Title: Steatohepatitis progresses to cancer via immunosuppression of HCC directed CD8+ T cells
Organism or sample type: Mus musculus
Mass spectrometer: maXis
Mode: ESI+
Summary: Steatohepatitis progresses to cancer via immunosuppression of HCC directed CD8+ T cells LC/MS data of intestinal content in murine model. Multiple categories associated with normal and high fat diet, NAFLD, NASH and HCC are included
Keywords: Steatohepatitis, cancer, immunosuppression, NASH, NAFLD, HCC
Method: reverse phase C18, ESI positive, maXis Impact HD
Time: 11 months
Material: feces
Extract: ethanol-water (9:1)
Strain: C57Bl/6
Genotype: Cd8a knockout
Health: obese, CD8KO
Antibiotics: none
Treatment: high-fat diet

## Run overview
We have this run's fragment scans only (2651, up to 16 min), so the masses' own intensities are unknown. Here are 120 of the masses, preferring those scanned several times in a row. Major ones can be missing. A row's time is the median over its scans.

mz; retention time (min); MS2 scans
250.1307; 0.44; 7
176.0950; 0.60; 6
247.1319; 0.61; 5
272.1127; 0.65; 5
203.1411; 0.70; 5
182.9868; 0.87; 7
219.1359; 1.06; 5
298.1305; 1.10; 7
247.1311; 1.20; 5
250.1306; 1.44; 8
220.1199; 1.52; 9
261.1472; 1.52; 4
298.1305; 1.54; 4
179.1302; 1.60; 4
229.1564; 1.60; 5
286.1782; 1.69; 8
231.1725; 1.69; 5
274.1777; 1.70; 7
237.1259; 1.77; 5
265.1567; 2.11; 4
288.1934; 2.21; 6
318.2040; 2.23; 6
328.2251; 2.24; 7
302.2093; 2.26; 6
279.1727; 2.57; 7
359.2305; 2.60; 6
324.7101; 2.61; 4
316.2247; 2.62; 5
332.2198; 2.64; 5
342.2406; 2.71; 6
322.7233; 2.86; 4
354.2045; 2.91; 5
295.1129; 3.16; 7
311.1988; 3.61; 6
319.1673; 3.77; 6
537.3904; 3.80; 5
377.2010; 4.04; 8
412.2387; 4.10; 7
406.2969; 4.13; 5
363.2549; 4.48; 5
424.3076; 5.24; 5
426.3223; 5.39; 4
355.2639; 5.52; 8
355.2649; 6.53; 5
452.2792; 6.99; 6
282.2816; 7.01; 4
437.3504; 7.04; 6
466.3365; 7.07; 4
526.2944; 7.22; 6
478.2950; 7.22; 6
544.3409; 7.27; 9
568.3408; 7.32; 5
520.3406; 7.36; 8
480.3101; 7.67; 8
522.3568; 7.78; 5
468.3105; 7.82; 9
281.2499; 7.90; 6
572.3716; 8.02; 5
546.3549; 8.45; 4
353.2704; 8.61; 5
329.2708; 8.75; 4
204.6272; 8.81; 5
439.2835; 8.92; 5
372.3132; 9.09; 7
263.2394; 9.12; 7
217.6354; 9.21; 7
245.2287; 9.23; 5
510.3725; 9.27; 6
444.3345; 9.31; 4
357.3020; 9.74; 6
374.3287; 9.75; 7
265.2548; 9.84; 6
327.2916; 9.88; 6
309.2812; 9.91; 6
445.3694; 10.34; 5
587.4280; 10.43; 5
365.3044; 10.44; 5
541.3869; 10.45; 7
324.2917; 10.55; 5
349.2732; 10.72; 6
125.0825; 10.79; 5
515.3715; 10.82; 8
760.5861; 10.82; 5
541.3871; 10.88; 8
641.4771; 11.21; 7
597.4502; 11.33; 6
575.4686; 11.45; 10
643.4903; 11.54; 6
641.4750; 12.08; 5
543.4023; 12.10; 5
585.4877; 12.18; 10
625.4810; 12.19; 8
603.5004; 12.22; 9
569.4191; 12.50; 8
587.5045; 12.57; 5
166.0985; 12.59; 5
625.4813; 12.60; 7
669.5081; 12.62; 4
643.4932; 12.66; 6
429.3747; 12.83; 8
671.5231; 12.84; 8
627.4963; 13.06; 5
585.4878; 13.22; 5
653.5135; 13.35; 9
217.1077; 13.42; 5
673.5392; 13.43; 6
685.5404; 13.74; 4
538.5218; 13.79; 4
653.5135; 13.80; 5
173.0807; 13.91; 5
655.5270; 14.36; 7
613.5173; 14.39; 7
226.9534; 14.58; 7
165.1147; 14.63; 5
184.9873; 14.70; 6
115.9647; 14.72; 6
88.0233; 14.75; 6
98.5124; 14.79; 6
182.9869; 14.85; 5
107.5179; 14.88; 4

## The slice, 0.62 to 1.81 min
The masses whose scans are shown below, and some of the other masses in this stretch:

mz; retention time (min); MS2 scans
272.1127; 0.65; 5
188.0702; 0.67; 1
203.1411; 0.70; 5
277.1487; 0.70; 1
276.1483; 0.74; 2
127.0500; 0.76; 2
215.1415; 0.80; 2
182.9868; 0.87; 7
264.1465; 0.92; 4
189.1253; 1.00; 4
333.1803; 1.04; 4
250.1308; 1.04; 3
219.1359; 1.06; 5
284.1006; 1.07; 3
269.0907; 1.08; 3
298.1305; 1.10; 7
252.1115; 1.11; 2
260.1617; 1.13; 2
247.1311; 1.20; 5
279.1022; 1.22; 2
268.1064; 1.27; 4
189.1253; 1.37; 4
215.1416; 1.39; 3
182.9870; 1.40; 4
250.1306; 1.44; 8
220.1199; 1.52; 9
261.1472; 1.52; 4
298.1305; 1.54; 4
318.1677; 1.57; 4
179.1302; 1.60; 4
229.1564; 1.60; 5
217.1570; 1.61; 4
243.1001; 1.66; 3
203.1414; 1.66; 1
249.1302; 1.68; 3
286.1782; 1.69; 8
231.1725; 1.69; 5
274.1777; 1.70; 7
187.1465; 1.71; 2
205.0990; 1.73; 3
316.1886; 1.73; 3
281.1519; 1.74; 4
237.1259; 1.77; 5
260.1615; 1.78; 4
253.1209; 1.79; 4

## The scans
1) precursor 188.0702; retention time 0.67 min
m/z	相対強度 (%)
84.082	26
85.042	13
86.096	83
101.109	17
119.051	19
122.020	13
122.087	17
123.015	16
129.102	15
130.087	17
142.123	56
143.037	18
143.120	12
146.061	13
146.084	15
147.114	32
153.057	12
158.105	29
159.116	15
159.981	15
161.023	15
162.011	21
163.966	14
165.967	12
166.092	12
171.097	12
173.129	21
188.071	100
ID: Tentative composition C9H11NNaO2+. Another ion of the same compound would help confirm this. Some main peaks are unassigned, so the spectrum may be mixed.

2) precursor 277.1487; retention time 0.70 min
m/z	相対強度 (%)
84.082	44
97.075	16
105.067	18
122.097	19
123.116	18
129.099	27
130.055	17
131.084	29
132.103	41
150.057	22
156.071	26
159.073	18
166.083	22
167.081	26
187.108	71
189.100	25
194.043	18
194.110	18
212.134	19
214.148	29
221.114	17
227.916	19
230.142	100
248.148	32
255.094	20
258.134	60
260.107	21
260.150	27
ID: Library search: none. No formula scored well. By mass alone: 84.082 C5H10N+. Commonly read as 84.082 (lysine or pipecolate immonium), though other structures fit.

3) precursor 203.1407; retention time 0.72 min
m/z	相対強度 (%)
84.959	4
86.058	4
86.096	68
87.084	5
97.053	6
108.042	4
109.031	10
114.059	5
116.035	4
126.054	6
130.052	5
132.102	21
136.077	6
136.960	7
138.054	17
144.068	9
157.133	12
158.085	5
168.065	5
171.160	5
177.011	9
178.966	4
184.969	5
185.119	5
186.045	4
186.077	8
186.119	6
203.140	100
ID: Ion C9H19N2O3+, likely [M+H]+ of C9H18N2O3; structure open. Estimated probability 0.83. Class: Carboxylic acids and derivatives.
Peak formulas, by exact mass:
- 203.140: C9H19N2O3+ (precursor)
- 136.077: C8H10NO+
- 132.102: C6H14NO2+
- 130.052: C5H8NO3+
- 116.035: C4H6NO3+
- 86.096: C5H12N+
Possible structures for C9H18N2O3 [M+H]+ (probability):
- Ala-Ile, CCC(C)C(NC(=O)C(C)N)C(=O)O, p=14%
- Ala-Leu, CC(C)CC(NC(=O)C(C)N)C(=O)O, p=8%
- something else, p=78%

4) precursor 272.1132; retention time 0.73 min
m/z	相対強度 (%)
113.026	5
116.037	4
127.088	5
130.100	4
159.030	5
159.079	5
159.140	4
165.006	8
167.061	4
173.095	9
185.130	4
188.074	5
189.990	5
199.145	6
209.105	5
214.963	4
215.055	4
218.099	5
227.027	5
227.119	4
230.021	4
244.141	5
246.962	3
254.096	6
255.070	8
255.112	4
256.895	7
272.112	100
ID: Tentative composition C10H19NNaO6+. Another ion of the same compound would help confirm this.

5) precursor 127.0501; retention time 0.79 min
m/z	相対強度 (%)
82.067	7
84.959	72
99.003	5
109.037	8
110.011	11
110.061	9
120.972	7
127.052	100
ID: Ion formula C5H7N2O2+; adduct and structure open. A better scan would help confirm this.

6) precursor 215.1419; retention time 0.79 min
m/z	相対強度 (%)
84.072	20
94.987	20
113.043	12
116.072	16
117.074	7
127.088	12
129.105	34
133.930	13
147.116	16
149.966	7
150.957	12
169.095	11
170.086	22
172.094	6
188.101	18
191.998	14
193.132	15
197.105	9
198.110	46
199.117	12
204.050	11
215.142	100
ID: Tentative composition C10H19N2O3+. A better scan would help confirm this. Some main peaks are unassigned, so the spectrum may be mixed.

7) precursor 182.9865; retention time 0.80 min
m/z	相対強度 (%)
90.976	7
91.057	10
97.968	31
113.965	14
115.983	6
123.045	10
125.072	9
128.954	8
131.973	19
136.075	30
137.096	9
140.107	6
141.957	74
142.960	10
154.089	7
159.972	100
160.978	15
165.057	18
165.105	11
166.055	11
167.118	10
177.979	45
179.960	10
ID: Likely inorganic or metal-containing ion. Estimated probability 0.80.

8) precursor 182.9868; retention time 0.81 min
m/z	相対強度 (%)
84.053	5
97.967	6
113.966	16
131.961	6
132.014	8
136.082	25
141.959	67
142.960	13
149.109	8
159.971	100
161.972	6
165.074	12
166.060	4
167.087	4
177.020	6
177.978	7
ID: Likely inorganic or metal-containing ion. Estimated probability 0.80.

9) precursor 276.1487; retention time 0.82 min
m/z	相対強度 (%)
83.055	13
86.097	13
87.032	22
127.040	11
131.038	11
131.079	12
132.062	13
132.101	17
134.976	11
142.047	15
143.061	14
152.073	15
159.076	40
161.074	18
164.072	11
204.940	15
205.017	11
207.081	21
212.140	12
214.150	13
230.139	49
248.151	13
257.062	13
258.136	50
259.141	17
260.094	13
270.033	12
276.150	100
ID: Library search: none. No formula scored well. By mass alone: 86.097 C5H12N+. Commonly read as 86.097 (leucine or isoleucine immonium), though other structures fit.

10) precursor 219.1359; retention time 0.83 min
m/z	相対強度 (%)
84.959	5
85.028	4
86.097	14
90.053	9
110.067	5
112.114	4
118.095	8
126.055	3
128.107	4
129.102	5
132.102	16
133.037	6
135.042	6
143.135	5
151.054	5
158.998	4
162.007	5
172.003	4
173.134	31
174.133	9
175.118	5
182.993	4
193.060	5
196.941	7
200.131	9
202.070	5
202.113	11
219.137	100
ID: Tentative composition C9H19N2O4+.

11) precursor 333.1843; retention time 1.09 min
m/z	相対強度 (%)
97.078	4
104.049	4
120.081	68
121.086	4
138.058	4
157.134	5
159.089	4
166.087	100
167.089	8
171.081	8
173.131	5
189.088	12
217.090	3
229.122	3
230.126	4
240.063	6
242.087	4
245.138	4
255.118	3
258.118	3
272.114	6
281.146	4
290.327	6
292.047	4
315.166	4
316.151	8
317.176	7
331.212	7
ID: Tentative composition C18H25N2O4+. A better scan would help confirm this. Estimated probability 0.72.
Peak formulas, by exact mass:
- 189.088: C7H13N2O4+
- 173.131: C8H17N2O2+
- 171.081: C12H11O+
- 166.087: C9H12NO2+
- 157.134: C8H17N2O+
- 120.081: C8H10N+

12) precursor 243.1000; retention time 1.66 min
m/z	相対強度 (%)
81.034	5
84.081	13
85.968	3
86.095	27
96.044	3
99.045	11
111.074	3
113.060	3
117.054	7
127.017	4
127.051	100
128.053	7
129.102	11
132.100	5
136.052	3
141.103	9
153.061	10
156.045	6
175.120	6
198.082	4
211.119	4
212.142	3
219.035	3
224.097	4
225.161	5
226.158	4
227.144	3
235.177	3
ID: [M+H]+ of C10H14N2O5; best candidate, uncertain: Thymidine, Cc1cn(C2CC(O)C(CO)O2)c(=O)[nH]c1=O. Estimated probability 0.69. Class: Pyrimidine nucleosides.
Peak formulas, by exact mass:
- 141.103: C7H13N2O+
- 129.102: C6H13N2O+
- 127.051: C5H7N2O2+
- 117.054: C5H9O3+
- 99.045: C5H7O2+
- 84.081: C5H10N+
- 81.034: C5H5O+
Possible structures for C10H14N2O5 [M+H]+ (probability):
- Thymidine, Cc1cn(C2CC(O)C(CO)O2)c(=O)[nH]c1=O, p=69%
- something else, p=31%

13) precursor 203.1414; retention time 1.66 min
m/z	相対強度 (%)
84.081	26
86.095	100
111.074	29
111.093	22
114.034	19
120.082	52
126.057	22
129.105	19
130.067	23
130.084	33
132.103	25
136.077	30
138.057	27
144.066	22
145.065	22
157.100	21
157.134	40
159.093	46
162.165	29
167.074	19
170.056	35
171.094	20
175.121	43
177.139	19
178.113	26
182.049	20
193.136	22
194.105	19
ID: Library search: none. No formula scored well. Precursor loses C2H6O to 157.100. By mass alone: 111.093 C6H11N2+.

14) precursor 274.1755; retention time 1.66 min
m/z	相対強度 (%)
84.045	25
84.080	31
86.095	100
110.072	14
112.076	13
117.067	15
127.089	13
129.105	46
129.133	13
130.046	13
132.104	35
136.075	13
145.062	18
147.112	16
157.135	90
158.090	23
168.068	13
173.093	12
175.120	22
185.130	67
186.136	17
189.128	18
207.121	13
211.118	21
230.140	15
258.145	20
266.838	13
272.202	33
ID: Tentative composition C12H24N3O4+. A better scan would help confirm this.

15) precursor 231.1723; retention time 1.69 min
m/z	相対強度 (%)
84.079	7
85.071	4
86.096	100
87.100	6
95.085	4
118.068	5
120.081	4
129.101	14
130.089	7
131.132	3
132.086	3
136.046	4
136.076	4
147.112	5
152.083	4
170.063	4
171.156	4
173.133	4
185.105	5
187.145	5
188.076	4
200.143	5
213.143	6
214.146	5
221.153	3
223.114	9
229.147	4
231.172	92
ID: Ion C11H23N2O3+, likely [M+H]+ of C11H22N2O3; structure open. Estimated probability 0.84. Class: Carboxylic acids and derivatives.
Peak formulas, by exact mass:
- 231.172: C11H23N2O3+ (precursor)
- 214.146: C11H20NO3+
- 187.145: C9H19N2O2+
- 120.081: C8H10N+
- 86.096: C5H12N+

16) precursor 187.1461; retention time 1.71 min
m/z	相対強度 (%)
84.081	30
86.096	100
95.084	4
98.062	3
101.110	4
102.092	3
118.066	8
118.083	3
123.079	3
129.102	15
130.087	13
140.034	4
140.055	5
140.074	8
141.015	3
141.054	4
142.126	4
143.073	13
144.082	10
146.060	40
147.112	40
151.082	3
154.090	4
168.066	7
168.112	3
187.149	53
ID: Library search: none. No formula scored well.

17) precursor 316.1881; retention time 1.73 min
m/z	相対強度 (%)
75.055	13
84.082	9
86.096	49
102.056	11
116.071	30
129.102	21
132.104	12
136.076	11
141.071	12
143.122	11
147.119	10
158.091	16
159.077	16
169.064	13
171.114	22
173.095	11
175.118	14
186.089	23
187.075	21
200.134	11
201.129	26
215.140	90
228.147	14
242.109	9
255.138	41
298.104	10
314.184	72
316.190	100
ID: Tentative composition C14H26N3O5+. A better scan would help confirm this. Estimated probability 0.66.
Peak formulas, by exact mass:
- 255.138: C12H19N2O4+
- 215.140: C10H19N2O3+
- 187.075: C12H11O2+
- 186.089: C7H12N3O3+
- 171.114: C8H15N2O2+
- 159.077: C6H11N2O3+
- 147.119: C11H15+
- 141.071: C11H9+
- 136.076: C8H10NO+
- 132.104: C6H14NO2+
- 116.071: C5H10NO2+
- 102.056: C4H8NO2+
- 86.096: C5H12N+
- 84.082: C5H10N+
- 75.055: C2H7N2O+
Possible structures for C14H25N3O5 [M+H]+ (probability):
- Ser-Leu-Pro, CC(C)CC(NC(=O)C(N)CO)C(=O)N1CCCC1C(=O)O, p=4%
- Ser-Ile-Pro, CCC(C)C(NC(=O)C(N)CO)C(=O)N1CCCC1C(=O)O, p=4%
- Leu-Ser-Pro, CC(C)CC(N)C(=O)NC(CO)C(=O)N1CCCC1C(=O)O, p=3%
- something else, p=89%

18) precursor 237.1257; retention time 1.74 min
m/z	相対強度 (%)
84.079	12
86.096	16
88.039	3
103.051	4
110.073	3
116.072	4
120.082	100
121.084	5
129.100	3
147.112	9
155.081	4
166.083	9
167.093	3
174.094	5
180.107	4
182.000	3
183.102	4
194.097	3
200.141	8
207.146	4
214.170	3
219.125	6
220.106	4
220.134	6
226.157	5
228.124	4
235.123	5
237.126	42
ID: Ion C12H17N2O3+, likely [M+H]+ of C12H16N2O3; structure open. A better scan would help confirm this. Estimated probability 0.89.
Peak formulas, by exact mass:
- 237.126: C12H17N2O3+ (precursor)
- 183.102: C10H15O3+
- 174.094: C11H12NO+
- 120.082: C8H10N+
- 86.096: C5H12N+
Possible structures for C12H16N2O3 [M+H]+ (probability):
- beta-Ala-Phe, NCCC(=O)NC(Cc1ccccc1)C(=O)O, p=19%
- Ala-phe, CC(N)C(=O)NC(Cc1ccccc1)C(=O)O, p=14%
- 2-(ethylcarbamoylamino)-3-phenylpropanoic acid, CCNC(=O)NC(Cc1ccccc1)C(=O)O, p=3%
- something else, p=64%

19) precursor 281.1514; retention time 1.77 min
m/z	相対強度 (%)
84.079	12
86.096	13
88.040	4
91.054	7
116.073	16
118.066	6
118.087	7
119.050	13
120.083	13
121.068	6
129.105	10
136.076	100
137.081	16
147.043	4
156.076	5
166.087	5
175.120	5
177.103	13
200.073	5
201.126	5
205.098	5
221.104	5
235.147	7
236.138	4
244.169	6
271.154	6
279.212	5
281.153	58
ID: Tentatively Tyrosyl-Valine, CC(C)C(NC(=O)C(N)Cc1ccc(O)cc1)C(=O)O or a related isomer (C14H20N2O4, [M+H]+). Estimated probability 0.67. Class: Carboxylic acids and derivatives.
Peak formulas, by exact mass:
- 281.153: C14H21N2O4+ (precursor)
- 235.147: C13H19N2O2+
- 205.098: C11H13N2O2+
- 201.126: C9H17N2O3+
- 200.073: C12H10NO2+
- 177.103: C10H13N2O+
- 166.087: C9H12NO2+
- 136.076: C8H10NO+
- 120.083: C8H10N+
- 119.050: C8H7O+
- 118.087: C5H12NO2+
- 118.066: C8H8N+
- 91.054: C7H7+
- 88.040: C3H6NO2+
- 86.096: C5H12N+

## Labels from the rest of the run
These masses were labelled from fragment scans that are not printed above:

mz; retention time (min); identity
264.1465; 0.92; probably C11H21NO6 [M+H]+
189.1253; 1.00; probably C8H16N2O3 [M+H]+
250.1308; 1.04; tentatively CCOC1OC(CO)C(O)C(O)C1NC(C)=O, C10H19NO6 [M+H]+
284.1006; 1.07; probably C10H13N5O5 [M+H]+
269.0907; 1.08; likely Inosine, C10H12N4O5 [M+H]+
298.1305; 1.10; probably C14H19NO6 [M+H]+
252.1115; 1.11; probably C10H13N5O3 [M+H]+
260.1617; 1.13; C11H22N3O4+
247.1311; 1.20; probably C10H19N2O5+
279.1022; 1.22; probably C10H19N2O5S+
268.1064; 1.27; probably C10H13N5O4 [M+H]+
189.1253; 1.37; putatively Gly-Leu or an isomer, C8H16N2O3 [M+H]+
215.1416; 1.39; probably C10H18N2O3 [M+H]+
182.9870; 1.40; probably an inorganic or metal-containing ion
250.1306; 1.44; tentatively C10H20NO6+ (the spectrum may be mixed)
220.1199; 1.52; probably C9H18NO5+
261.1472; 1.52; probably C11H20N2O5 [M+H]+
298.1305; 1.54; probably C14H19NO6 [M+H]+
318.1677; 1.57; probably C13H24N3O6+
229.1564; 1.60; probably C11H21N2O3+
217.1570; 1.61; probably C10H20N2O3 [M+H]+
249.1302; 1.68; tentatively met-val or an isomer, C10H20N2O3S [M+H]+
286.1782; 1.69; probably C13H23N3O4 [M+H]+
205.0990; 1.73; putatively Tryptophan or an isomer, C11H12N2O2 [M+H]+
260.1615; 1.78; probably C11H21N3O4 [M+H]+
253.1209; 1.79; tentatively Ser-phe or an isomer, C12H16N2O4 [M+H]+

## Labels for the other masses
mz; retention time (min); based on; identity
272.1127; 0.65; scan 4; tentatively C10H19NNaO6+
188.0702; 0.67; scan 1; tentatively C9H11NNaO2+ (the spectrum may be mixed)
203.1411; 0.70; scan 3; probably C9H18N2O3 [M+H]+
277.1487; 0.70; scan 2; unassigned
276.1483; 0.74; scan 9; unassigned
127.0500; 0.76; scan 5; probably C5H7N2O2+
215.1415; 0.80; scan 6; tentatively C10H19N2O3+ (the spectrum may be mixed)
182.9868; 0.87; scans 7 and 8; probably an inorganic or metal-containing ion
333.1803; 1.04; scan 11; tentatively C18H25N2O4+
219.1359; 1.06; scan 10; tentatively C9H19N2O4+
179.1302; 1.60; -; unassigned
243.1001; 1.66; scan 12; tentatively Thymidine, C10H14N2O5 [M+H]+
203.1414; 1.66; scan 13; unassigned
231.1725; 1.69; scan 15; probably C11H22N2O3 [M+H]+
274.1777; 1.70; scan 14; tentatively C12H24N3O4+
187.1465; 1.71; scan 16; unassigned
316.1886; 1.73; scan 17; tentatively C14H26N3O5+
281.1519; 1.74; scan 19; tentatively Tyrosyl-Valine or an isomer, C14H20N2O4 [M+H]+
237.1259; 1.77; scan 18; probably C12H16N2O3 [M+H]+